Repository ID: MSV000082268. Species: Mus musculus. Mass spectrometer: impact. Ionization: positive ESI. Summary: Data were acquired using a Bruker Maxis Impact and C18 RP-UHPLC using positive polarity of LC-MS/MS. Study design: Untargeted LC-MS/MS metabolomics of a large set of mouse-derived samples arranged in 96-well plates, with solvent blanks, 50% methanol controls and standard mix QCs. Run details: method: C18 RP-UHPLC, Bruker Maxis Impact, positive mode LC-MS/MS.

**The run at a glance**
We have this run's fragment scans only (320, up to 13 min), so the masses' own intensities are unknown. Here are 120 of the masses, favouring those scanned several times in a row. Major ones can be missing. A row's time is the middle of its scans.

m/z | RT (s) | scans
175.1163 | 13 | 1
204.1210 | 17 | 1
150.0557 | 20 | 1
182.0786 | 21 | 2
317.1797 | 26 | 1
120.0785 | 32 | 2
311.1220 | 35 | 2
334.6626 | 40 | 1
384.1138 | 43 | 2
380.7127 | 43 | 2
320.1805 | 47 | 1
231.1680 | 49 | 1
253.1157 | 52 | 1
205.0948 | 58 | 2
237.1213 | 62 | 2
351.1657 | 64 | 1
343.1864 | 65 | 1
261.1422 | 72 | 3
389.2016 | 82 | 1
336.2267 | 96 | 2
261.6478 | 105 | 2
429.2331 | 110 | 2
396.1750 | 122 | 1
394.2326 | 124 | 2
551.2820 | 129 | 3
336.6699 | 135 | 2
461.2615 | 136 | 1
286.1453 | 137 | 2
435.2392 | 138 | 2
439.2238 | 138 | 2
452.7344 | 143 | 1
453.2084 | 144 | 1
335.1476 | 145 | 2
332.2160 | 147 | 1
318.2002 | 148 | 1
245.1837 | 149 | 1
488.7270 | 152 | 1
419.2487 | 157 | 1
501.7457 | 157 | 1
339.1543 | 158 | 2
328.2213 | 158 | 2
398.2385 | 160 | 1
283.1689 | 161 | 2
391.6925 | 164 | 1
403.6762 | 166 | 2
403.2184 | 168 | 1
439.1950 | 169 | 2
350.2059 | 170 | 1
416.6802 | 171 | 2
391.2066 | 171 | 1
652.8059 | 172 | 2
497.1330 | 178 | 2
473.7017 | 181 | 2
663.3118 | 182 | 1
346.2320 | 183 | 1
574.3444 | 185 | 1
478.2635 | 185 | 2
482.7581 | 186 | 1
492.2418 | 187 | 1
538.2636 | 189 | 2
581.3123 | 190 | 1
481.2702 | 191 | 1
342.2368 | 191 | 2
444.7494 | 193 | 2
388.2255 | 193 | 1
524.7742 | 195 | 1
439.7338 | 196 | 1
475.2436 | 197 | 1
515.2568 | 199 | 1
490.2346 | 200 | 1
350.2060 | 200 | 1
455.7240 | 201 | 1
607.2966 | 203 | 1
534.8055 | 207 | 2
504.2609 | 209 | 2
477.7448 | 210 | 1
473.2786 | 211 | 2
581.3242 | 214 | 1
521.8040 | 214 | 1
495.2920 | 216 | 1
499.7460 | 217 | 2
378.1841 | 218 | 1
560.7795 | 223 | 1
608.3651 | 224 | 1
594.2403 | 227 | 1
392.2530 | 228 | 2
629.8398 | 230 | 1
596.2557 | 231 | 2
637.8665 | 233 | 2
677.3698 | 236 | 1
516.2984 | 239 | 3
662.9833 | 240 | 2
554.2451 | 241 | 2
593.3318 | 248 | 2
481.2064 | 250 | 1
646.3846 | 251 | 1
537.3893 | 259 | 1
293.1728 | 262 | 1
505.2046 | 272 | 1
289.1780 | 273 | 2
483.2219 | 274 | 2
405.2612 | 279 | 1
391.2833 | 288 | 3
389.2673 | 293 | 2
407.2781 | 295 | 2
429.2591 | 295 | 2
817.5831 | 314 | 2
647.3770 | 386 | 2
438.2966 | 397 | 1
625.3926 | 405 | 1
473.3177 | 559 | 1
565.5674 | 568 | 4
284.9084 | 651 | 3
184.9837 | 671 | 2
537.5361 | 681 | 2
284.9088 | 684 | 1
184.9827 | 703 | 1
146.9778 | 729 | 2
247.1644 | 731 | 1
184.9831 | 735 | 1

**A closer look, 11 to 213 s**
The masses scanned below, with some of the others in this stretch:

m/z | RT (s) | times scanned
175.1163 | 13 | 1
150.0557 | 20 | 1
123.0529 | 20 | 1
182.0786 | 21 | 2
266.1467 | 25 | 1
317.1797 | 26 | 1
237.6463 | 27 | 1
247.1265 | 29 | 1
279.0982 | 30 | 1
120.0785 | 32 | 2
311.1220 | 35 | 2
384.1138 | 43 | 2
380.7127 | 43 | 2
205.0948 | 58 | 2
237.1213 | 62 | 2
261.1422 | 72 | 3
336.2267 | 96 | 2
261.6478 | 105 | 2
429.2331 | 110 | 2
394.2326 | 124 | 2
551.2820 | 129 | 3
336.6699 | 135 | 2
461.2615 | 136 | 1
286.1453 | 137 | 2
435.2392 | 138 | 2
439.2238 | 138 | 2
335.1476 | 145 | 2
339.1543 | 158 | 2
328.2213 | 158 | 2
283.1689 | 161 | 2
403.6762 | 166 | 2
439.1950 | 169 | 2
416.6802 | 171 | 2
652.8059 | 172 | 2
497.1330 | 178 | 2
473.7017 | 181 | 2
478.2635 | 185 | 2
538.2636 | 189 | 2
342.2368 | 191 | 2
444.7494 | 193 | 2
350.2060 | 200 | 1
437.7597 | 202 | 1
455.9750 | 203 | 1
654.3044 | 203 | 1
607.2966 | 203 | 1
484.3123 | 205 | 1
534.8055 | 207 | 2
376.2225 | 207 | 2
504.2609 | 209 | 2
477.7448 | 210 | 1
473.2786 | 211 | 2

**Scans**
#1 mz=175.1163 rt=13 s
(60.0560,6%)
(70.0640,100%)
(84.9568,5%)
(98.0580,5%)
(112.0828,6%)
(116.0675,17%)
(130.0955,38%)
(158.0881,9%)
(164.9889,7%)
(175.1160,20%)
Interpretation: Fragments with one fitting formula: 130.0955 C5H12N3O+, 70.0640 C4H8N+. No formula scored well. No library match.

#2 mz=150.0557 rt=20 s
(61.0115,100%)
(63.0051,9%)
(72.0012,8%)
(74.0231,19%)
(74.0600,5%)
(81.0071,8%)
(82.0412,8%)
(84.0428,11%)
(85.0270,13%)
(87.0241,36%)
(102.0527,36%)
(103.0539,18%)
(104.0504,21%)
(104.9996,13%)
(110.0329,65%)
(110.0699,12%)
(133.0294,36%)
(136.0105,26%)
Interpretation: Best ion formula, uncertain: C8H8NO2+. May be an in-source fragment. Much of the strong signal is not assigned to this ion.

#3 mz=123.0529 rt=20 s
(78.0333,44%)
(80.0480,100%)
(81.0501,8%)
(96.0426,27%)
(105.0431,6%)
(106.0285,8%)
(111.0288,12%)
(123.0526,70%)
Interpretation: Precursor loses HCN to 96.0426. Fragments with one fitting formula: 78.0333 C5H4N+. No formula scored well. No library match.

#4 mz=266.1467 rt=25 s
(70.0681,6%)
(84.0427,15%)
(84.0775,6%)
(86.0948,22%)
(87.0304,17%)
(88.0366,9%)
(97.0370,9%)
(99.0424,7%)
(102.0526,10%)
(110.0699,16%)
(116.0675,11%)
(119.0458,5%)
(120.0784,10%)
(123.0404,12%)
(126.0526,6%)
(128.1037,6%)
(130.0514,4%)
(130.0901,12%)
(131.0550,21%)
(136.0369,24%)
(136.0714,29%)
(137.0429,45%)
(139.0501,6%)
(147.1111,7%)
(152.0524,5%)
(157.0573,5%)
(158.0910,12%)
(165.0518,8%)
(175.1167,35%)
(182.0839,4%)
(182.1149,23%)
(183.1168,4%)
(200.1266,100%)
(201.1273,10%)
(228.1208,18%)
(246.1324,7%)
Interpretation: Fragments with one fitting formula: 102.0526 C4H8NO2+, 86.0948 C5H12N+. No formula scored well. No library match.

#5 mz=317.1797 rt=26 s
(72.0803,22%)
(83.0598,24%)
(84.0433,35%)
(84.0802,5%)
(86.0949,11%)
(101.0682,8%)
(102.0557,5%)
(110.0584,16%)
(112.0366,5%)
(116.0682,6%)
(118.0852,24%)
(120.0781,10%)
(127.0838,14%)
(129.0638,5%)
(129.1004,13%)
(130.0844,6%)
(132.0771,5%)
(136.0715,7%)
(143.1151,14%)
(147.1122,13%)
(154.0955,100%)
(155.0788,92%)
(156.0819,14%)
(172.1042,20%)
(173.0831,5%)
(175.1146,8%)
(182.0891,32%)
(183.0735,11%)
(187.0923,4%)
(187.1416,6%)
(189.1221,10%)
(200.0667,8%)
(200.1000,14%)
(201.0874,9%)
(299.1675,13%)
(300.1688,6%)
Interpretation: Tentatively Gln-Ala-Val, CC(NC(=O)C(N)CCC(N)=O)C(=O)NC(C(=O)O)C(C)C or a related isomer (C13H24N4O5, [M+H]+). Estimated probability 0.55.
Peaks:
  299.1675 C13H23N4O4+
  200.1000 C8H14N3O3+
  189.1221 C8H17N2O3+
  187.1416 C9H19N2O2+
  183.0735 C8H11N2O3+
  182.0891 C8H12N3O2+
  155.0788 C7H11N2O2+
  154.0955 C7H12N3O+
  147.1122 C6H15N2O2+
  143.1151 C7H15N2O+
  130.0844 C6H12NO2+
  129.1004 C6H13N2O+
  129.0638 C5H9N2O2+
  118.0852 C5H12NO2+
  110.0584 C6H8NO+
  86.0949 C5H12N+
  84.0802 C5H10N+
  84.0433 C4H6NO+
  83.0598 C4H7N2+
  72.0803 C4H10N+

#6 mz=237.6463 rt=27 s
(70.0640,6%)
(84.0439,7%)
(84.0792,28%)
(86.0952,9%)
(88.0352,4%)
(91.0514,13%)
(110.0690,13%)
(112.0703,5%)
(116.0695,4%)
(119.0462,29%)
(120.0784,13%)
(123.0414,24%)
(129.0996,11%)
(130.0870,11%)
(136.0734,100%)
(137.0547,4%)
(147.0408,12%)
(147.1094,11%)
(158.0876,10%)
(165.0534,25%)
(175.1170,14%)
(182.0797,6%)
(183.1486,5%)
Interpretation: No formula scored well. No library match.

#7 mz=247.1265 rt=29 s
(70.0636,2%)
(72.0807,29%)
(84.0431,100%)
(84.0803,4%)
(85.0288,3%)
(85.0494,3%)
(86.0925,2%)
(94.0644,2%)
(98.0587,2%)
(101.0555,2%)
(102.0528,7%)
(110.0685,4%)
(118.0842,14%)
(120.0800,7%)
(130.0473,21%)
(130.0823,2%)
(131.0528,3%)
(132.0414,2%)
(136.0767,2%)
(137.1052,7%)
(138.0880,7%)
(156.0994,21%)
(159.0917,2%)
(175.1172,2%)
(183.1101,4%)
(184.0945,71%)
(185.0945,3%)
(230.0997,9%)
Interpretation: Tentatively gamma-glutamylvaline, CC(C)C(NC(=O)CCC(N)C(=O)O)C(=O)O (C10H18N2O5, [M+H]+). Estimated probability 0.55. Likely class: Carboxylic acids and derivatives.
Peaks:
  230.0997 C10H16NO5+
  184.0945 C9H14NO3+
  156.0994 C8H14NO2+
  137.1052 C8H13N2+
  130.0473 C5H8NO3+
  118.0842 C5H12NO2+
  102.0528 C4H8NO2+
  84.0431 C4H6NO+
  72.0807 C4H10N+
Ranked candidates for C10H18N2O5 [M+H]+:
  gamma-glutamylvaline, CC(C)C(NC(=O)CCC(N)C(=O)O)C(=O)O, p=0.55
  2-amino-5-[[(1S)-1-carboxybutyl]amino]-5-oxopentanoic acid, CCCC(NC(=O)CCC(N)C(=O)O)C(=O)O, p=0.04
  H-glu-val-oh, CC(C)C(NC(=O)C(N)CCC(=O)O)C(=O)O, p=0.03
  none of these, p=0.38

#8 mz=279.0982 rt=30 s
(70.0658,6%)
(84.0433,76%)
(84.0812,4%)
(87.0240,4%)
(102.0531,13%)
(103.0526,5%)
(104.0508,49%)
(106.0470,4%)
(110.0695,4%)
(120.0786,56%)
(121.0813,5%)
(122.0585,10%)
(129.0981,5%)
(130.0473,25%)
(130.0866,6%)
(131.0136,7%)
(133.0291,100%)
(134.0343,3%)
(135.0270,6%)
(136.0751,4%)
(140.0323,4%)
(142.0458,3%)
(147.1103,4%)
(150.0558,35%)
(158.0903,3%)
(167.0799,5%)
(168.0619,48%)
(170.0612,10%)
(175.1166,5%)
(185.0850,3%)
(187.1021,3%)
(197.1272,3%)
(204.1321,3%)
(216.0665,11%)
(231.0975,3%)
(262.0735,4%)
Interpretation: [M+H]+ of C10H18N2O5S, probably gamma-Glutamylmethionine, CSCCC(NC(=O)CCC(N)C(=O)O)C(=O)O. Estimated probability 0.78. Likely class: Carboxylic acids and derivatives.
Peaks:
  262.0735 C10H16NO5S+
  216.0665 C9H14NO3S+
  170.0612 C8H12NOS+
  167.0799 C8H11N2O2+
  150.0558 C5H12NO2S+ (piece *NC(CCSC)C(=O)O)
  147.1103 C6H15N2O2+
  135.0270 C4H7O5+
  133.0291 C5H9O2S+ (piece *C(CCSC)C(=O)O)
  131.0136 C5H7O2S+
  130.0473 C5H8NO3+ (piece *C(=O)CCC(N)C(=O)O)
  122.0585 C7H8NO+
  104.0508 C4H10NS+
  103.0526 C8H7+
  102.0531 C4H8NO2+ (piece *CCC(N)C(=O)O)
  84.0812 C5H10N+
  84.0433 C4H6NO+
Ranked candidates for C10H18N2O5S [M+H]+:
  gamma-Glutamylmethionine, CSCCC(NC(=O)CCC(N)C(=O)O)C(=O)O, p=0.78
  none of these, p=0.22

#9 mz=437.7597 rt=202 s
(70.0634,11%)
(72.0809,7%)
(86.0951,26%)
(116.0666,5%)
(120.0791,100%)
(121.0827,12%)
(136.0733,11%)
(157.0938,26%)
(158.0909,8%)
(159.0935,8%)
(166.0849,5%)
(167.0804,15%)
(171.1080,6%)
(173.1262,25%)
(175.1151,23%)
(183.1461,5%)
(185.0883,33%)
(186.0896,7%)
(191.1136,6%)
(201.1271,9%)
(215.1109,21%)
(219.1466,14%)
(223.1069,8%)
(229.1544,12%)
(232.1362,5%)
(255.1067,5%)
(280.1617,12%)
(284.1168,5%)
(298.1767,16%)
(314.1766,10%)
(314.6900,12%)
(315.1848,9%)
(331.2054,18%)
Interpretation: Fragments with one fitting formula: 86.0951 C5H12N+, 72.0809 C4H10N+, 70.0634 C4H8N+. No formula scored well. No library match.

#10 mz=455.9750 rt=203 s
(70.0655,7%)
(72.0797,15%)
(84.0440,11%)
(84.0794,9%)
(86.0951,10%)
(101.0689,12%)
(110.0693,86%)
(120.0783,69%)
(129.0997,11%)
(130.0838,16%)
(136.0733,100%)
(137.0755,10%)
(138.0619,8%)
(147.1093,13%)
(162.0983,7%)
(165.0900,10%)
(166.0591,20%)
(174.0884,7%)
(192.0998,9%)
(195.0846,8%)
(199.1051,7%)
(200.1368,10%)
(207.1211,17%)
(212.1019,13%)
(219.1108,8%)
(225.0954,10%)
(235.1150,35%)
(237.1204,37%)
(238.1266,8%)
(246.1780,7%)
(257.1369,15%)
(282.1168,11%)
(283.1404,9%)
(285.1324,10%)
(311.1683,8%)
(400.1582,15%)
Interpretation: Fragments with one fitting formula: 101.0689 C4H9N2O+, 86.0951 C5H12N+, 84.0794 C5H10N+, 84.0440 C4H6NO+, 72.0797 C4H10N+, 70.0655 C4H8N+. No formula scored well. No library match.

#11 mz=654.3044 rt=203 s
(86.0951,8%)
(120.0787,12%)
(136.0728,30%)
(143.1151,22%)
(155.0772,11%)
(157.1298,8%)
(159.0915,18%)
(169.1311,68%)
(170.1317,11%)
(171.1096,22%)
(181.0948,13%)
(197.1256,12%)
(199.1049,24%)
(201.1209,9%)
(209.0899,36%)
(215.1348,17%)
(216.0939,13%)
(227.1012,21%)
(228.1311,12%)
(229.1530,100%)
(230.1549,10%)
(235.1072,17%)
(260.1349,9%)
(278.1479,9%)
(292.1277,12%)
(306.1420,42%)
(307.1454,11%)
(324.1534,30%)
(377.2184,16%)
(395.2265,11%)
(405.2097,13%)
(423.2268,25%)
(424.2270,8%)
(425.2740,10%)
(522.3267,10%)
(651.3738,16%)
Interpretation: Fragments with one fitting formula: 86.0951 C5H12N+. No formula scored well. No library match.

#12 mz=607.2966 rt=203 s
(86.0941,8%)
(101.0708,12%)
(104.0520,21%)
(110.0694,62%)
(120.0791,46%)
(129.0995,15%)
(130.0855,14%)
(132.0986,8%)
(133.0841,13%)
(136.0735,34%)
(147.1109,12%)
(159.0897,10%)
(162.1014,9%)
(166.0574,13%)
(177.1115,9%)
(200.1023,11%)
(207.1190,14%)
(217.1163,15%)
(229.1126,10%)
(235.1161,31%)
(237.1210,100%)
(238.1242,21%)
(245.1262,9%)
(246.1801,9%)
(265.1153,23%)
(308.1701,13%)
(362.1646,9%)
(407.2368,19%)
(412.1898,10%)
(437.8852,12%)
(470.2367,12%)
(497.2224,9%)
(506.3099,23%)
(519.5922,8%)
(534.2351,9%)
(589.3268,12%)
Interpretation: Fragments with one fitting formula: 159.0897 C10H11N2+, 101.0708 C4H9N2O+. No formula scored well. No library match.

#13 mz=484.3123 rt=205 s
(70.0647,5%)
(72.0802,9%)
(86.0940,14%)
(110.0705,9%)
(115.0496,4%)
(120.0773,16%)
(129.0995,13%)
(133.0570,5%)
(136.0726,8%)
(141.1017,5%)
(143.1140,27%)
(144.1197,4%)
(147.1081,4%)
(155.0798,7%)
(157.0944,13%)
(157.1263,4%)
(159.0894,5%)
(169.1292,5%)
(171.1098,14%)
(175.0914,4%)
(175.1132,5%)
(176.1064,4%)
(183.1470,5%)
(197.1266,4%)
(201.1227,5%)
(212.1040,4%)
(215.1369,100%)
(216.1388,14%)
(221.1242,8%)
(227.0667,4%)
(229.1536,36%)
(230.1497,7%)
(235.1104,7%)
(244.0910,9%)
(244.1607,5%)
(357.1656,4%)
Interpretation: Ion C23H42N5O6+, likely [M+H]+ of C23H41N5O6; structure open. This scan alone may not settle the call. Estimated probability 0.75.
Peaks:
  244.0910 C9H14N3O5+
  235.1104 C17H15O+
  229.1536 C11H21N2O3+
  215.1369 C10H19N2O3+
  212.1040 C14H14NO+
  201.1227 C9H17N2O3+
  197.1266 C10H17N2O2+
  183.1470 C10H19N2O+
  159.0894 C10H11N2+
  155.0798 C7H11N2O2+
  141.1017 C7H13N2O+
  115.0496 C4H7N2O2+
  110.0705 C5H8N3+
  72.0802 C4H10N+
  70.0647 C4H8N+

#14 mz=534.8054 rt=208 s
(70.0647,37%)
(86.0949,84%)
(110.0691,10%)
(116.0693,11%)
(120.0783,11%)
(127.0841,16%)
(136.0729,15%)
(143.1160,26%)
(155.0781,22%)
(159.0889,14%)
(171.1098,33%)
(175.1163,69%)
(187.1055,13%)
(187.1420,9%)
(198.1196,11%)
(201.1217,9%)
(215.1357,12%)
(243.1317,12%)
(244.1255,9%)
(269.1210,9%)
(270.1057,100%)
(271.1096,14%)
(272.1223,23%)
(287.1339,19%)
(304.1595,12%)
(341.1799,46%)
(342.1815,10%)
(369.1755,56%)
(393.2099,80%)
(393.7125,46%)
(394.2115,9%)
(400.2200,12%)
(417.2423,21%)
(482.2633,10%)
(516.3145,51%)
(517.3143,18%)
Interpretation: Fragments with one fitting formula: 116.0693 C5H10NO2+, 86.0949 C5H12N+, 70.0647 C4H8N+. No formula scored well. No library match.

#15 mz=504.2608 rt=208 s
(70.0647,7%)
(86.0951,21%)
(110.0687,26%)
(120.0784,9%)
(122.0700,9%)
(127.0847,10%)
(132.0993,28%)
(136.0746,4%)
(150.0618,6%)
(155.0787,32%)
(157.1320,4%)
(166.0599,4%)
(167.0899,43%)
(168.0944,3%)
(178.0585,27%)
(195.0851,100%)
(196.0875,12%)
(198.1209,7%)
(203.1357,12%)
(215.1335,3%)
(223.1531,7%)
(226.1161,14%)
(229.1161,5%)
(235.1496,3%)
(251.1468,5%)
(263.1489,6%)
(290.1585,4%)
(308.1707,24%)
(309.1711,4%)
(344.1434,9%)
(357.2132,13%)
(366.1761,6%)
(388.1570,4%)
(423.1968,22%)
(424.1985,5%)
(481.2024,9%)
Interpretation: Fragments with one fitting formula: 86.0951 C5H12N+, 70.0647 C4H8N+. No formula scored well. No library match.

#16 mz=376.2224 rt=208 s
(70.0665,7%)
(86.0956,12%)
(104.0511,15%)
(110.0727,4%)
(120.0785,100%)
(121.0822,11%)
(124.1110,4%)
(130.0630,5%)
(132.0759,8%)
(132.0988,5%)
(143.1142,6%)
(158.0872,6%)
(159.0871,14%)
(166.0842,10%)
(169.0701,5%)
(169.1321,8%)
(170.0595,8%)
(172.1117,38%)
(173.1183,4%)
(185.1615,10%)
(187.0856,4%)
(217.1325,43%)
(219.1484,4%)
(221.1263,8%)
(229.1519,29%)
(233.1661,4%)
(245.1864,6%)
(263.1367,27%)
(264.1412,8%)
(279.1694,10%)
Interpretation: Best ion formula, uncertain: C17H34N3O4S+. This scan alone may not settle the call. Estimated probability 0.64.
Peaks:
  233.1661 C11H25N2OS+
  229.1519 C11H21N2O3+
  187.0856 C11H11N2O+
  185.1615 C10H21N2O+
  172.1117 C12H14N+
  170.0595 C11H8NO+
  169.1321 C9H17N2O+
  166.0842 C9H12NO2+
  132.0759 C4H10N3O2+
  130.0630 C9H8N+
  124.1110 C8H14N+
  104.0511 C4H10NS+
  86.0956 C5H12N+

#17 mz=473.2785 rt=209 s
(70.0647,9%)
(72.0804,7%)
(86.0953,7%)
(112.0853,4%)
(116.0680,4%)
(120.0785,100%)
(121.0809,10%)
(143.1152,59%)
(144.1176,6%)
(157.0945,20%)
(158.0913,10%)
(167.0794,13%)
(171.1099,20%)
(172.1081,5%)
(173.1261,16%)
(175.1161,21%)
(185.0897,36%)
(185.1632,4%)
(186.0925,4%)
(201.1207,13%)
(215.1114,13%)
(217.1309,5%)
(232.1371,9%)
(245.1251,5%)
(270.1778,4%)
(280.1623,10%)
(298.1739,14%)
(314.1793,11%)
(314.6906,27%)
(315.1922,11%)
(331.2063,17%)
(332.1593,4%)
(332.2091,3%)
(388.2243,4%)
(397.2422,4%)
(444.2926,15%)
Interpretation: Ion C22H41N4O5S+, likely [M+H]+ of C22H40N4O5S; structure open. This scan alone may not settle the call. Estimated probability 0.81.
Peaks:
  332.1593 C14H26N3O4S+
  315.1922 C20H27O3+
  298.1739 C14H24N3O4+
  280.1623 C14H22N3O3+
  245.1251 C14H17N2O2+
  217.1309 C13H17N2O+
  215.1114 C8H15N4O3+
  201.1207 C9H17N2O3+
  185.0897 C8H13N2O3+
  175.1161 C6H15N4O2+
  173.1261 C8H17N2O2+
  171.1099 C8H15N2O2+
  167.0794 C8H11N2O2+
  158.0913 C6H12N3O2+
  157.0945 C7H13N2O2+
  143.1152 C7H15N2O+
  86.0953 C5H12N+
  72.0804 C4H10N+
  70.0647 C4H8N+

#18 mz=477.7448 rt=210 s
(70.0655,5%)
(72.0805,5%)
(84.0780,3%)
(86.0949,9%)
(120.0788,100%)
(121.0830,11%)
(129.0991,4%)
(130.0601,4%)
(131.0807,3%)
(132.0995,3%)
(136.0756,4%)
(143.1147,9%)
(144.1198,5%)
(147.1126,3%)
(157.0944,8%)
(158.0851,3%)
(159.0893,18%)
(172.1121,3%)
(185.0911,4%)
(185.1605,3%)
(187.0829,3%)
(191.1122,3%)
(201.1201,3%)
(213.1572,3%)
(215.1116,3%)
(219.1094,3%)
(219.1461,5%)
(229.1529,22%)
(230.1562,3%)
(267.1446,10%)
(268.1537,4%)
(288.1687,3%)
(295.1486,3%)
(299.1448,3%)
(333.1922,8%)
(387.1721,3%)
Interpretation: Fragments with one fitting formula: 86.0949 C5H12N+, 72.0805 C4H10N+, 70.0655 C4H8N+. No formula scored well. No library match.

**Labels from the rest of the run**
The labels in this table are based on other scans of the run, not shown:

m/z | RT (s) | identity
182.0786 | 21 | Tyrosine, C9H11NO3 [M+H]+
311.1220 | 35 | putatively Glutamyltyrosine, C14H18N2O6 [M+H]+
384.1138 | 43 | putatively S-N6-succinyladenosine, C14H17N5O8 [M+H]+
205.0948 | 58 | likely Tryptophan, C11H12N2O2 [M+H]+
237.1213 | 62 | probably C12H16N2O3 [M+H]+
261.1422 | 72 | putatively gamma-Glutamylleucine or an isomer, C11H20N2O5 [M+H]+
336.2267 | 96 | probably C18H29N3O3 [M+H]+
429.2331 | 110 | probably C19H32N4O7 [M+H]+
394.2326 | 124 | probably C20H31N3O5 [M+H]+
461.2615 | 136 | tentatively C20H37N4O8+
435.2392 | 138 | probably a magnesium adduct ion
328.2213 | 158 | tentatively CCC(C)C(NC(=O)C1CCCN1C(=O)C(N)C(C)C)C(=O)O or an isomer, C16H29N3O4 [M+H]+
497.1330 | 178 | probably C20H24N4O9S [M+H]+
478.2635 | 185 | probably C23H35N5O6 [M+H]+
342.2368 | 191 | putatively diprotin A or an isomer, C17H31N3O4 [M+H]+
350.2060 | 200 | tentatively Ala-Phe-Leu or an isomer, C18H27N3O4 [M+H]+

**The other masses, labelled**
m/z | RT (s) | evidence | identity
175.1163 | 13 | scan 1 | unknown
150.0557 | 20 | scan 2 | tentatively C8H8NO2+ (the spectrum may be mixed)
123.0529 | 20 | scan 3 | unknown
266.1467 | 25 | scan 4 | unknown
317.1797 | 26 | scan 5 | tentatively Gln-Ala-Val or an isomer, C13H24N4O5 [M+H]+
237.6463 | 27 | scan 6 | unknown
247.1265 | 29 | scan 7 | tentatively gamma-glutamylvaline, C10H18N2O5 [M+H]+
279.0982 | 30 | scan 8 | likely gamma-Glutamylmethionine, C10H18N2O5S [M+H]+
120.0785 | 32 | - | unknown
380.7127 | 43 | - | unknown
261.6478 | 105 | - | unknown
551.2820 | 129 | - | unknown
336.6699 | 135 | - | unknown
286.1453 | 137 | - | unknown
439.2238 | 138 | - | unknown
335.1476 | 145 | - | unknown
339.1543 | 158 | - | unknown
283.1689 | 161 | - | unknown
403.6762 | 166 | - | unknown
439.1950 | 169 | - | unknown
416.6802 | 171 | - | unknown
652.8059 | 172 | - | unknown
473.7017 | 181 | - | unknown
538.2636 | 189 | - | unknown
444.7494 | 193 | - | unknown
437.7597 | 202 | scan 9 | unknown
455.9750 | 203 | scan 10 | unknown
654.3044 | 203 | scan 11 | unknown
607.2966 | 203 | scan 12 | unknown
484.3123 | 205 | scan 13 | probably C23H41N5O6 [M+H]+
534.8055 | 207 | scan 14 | unknown
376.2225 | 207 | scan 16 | tentatively C17H34N3O4S+
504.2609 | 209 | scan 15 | unknown
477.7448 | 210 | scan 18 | unknown
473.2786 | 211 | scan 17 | probably C22H40N4O5S [M+H]+